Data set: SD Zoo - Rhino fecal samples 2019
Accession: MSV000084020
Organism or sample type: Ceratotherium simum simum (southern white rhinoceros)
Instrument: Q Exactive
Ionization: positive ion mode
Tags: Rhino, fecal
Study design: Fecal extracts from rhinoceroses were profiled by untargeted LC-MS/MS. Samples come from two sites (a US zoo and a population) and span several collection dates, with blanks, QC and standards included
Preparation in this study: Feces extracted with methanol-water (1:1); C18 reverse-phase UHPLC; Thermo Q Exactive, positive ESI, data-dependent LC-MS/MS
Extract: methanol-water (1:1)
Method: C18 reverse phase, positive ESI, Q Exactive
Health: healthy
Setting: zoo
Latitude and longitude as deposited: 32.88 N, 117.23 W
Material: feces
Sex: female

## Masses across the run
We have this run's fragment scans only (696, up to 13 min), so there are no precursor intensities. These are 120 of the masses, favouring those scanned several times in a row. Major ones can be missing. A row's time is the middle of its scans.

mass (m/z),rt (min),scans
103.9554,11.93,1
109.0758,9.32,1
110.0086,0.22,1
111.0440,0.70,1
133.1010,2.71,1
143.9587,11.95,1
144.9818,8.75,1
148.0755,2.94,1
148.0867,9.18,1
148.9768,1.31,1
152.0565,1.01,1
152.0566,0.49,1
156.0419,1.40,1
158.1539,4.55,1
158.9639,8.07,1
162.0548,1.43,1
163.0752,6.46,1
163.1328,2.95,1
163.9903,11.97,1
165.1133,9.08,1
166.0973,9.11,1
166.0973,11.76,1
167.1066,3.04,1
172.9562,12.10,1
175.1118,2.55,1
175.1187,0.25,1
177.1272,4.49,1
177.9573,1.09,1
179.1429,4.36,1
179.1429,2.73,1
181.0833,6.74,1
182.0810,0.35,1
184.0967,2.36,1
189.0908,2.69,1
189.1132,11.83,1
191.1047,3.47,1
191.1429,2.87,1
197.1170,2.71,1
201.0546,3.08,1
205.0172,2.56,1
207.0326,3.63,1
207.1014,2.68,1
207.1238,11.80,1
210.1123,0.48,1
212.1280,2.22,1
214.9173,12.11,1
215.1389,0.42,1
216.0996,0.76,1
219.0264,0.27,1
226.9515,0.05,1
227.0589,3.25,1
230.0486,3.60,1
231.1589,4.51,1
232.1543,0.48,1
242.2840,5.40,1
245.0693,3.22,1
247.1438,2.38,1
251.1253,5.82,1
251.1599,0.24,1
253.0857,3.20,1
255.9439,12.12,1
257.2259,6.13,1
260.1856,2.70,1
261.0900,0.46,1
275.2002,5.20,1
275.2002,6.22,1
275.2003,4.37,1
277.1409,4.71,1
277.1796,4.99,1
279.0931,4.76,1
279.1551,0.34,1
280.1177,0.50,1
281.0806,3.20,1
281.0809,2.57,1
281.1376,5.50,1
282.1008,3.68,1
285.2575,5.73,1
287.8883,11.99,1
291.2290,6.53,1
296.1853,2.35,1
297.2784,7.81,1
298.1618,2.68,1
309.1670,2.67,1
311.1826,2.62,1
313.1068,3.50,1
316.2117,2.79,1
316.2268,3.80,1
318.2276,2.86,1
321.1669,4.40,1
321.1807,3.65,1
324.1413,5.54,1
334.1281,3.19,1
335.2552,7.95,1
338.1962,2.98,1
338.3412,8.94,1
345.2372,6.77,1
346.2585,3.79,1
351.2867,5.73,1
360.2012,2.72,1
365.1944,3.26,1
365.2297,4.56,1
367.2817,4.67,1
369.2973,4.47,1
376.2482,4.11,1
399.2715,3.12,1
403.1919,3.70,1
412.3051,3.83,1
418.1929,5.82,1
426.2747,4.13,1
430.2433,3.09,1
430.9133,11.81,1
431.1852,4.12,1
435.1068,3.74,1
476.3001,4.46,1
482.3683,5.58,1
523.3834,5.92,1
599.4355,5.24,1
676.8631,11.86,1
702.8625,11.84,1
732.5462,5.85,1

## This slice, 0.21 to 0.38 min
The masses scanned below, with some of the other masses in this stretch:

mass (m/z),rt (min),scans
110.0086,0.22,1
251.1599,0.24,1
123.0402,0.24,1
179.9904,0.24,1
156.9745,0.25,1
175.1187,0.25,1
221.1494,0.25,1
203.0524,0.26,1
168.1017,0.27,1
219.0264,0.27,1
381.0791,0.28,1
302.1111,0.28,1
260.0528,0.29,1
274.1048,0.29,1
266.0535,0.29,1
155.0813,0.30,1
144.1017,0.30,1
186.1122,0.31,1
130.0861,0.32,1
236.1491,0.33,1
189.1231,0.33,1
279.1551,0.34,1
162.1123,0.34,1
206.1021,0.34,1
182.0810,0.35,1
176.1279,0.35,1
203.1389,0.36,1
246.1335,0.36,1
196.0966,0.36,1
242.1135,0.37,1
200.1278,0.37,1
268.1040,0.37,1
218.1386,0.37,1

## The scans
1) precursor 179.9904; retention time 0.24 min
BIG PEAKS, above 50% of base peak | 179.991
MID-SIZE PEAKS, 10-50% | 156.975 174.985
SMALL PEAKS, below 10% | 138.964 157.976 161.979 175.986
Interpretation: Reads as inorganic or metal-containing ion. Estimated probability 0.80.

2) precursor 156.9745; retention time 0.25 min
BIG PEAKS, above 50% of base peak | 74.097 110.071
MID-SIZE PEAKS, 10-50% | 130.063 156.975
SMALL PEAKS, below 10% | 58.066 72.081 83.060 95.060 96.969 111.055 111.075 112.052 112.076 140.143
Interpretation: No confident formula. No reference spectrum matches.

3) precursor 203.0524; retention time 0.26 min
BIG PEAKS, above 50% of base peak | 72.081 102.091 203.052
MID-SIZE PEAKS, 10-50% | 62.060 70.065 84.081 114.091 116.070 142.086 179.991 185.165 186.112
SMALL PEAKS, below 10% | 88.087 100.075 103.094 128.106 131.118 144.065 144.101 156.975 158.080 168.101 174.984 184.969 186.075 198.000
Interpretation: No confident formula. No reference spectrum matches.

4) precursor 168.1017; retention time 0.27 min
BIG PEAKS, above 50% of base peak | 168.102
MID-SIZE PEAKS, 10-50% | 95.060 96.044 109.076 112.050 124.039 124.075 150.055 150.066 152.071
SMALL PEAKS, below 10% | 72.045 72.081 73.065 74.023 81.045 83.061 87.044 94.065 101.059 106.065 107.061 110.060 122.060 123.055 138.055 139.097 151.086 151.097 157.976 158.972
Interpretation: Neutral losses: C2H6O to 122.060. Ion formula C9H14NO2+; adduct and structure open. May be an in-source fragment.

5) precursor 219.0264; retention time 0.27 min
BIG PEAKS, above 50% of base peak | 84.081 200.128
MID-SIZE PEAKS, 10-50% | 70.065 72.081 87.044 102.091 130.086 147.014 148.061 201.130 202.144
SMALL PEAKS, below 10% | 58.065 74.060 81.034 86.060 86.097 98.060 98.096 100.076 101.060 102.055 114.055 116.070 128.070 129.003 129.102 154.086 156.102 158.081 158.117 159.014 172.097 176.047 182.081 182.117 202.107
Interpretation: Low-mass fragments fit 102.055 C4H8NO2+, 81.034 C5H5O+, 74.060 C3H8NO+, 70.065 C4H8N+, 58.065 C3H8N+. No confident formula. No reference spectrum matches.

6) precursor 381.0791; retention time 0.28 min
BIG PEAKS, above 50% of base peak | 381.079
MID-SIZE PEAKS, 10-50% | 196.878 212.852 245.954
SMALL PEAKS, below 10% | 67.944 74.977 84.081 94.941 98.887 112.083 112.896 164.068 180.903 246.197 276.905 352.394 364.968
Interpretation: Reads as inorganic or metal-containing ion. Estimated probability 0.65.

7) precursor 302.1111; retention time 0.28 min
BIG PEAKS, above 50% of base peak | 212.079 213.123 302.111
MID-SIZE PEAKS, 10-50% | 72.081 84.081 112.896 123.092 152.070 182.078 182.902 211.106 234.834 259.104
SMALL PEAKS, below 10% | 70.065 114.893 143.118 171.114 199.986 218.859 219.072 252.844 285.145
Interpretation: Neutral losses: HNCO to 259.104. Low-mass fragments fit 152.070 C8H10NO2+, 123.092 C7H11N2+, 84.081 C5H10N+, 72.081 C4H10N+, 70.065 C4H8N+. Possible markers: 84.081 (lysine or pipecolate immonium). No confident formula. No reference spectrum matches.

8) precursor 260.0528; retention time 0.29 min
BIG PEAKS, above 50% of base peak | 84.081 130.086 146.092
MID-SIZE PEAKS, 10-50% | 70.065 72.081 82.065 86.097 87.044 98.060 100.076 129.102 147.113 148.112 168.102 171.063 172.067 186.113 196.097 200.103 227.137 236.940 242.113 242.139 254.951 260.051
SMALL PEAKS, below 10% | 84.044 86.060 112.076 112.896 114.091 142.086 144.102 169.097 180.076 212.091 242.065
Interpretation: Best ion formula, uncertain: C6H15NO8P+. The call may need more than this one scan.

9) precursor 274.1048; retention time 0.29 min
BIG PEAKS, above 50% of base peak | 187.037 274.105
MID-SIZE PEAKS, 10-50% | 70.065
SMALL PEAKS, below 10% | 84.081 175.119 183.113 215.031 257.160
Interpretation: Low-mass fragments fit 70.065 C4H8N+. Tentative formulas, best first: C8H21NO7P+, score 0.30. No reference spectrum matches.

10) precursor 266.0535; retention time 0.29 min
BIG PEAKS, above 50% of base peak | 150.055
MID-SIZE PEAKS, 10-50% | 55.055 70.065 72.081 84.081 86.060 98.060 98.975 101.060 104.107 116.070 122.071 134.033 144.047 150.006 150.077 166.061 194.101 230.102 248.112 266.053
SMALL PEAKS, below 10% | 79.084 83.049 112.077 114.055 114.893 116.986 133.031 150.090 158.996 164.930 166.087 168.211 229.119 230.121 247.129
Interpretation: [M+K]+ of C9H13N3O4; best candidate, uncertain: Deoxycytidine, N=c1ccn(C2CC(O)C(CO)O2)c(O)n1. Estimated probability 0.57.
Chance of each structure for C9H13N3O4 [M+K]+: 0.57 Deoxycytidine, N=c1ccn(C2CC(O)C(CO)O2)c(O)n1; 0.43 something else

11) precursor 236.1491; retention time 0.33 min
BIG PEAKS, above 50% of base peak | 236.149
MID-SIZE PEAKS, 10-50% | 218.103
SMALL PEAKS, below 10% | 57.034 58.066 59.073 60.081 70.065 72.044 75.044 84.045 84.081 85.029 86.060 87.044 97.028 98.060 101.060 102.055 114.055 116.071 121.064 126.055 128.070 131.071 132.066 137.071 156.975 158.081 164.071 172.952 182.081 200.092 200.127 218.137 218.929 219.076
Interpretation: Ion formula C10H22NO5+; adduct and structure open. A better scan would help confirm this.

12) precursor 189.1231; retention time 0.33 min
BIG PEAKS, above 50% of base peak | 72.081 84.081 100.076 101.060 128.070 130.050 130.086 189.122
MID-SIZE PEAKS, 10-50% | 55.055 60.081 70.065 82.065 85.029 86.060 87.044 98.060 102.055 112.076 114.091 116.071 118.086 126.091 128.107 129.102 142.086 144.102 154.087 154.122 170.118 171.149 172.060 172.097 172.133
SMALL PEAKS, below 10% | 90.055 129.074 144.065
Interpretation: Neutral losses: NH3 to 172.097, CH3NO to 144.102, C3H9N to 130.050, C5H7NO3 to 60.081. Low-mass fragments fit 130.050 C5H8NO3+, 128.070 C6H10NO2+, 101.060 C5H9O2+, 100.076 C5H10NO+, 72.081 C4H10N+. No confident formula. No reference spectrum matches.

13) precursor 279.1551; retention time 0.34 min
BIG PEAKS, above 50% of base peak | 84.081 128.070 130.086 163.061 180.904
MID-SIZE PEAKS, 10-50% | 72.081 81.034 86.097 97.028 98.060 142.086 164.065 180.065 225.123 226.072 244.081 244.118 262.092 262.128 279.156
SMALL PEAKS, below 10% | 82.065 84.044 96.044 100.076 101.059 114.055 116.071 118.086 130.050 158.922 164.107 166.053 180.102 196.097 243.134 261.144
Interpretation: Neutral losses: NH3 to 262.128, H2O + NH3 to 244.118, 3 H2O to 225.123. Best ion formula, uncertain: C11H23N2O6+. Estimated probability 0.69.
Chance of each structure for C11H22N2O6 [M+H]+: 0.46 NC(CCCCNCC(=O)C(O)C(O)CO)C(=O)O; 0.54 something else

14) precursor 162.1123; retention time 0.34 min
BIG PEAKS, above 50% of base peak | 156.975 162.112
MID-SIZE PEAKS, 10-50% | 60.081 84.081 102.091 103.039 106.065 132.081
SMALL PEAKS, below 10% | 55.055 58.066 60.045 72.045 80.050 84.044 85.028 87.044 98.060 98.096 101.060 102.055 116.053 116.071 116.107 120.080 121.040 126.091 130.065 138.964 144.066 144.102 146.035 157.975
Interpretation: Neutral losses: 2 H2O to 126.091, C3H9N to 103.039, C2H4O2 to 102.091. Ion formula C7H16NO3+; adduct and structure open.

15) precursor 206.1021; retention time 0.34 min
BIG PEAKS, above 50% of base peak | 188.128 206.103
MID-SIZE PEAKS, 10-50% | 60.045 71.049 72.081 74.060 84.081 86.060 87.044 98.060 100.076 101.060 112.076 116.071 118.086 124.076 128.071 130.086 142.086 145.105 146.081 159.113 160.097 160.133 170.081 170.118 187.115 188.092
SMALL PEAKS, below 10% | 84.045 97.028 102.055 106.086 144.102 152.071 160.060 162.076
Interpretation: Neutral losses: H2O to 188.092, CH2O2 to 160.097, CH2O2 + H2O to 142.086, C6H10O4 to 60.045. C8H16NO5+; most likely C8H15NO5 as [M+H]+. No structure assigned. Estimated probability 0.94. Likely class: Carboxylic acids and derivatives.

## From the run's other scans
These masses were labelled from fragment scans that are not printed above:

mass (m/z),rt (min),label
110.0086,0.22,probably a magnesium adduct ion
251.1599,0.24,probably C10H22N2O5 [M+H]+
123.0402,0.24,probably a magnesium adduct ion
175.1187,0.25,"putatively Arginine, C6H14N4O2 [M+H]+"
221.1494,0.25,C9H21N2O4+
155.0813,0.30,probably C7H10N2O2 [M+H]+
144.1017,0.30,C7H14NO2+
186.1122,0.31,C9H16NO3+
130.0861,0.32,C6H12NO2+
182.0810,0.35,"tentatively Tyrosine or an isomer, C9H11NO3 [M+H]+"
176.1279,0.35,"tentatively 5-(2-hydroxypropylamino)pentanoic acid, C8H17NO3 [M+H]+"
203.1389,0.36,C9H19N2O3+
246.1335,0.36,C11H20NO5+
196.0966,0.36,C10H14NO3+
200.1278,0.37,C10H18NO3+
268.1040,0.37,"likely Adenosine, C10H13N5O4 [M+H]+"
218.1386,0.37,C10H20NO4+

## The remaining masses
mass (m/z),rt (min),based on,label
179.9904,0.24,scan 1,probably an inorganic or metal-containing ion
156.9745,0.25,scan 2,unassigned
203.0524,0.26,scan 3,unassigned
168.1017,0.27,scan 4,probably C9H14NO2+
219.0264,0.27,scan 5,unassigned
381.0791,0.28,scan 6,probably an inorganic or metal-containing ion
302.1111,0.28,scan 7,unassigned
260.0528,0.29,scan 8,tentatively C6H15NO8P+
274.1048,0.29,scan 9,unassigned
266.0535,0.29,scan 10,"tentatively Deoxycytidine, C9H13N3O4 [M+K]+"
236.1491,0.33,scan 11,probably C10H22NO5+
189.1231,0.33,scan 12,unassigned
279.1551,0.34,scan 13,tentatively C11H23N2O6+
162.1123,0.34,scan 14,probably C7H16NO3+
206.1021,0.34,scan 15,probably C8H15NO5 [M+H]+
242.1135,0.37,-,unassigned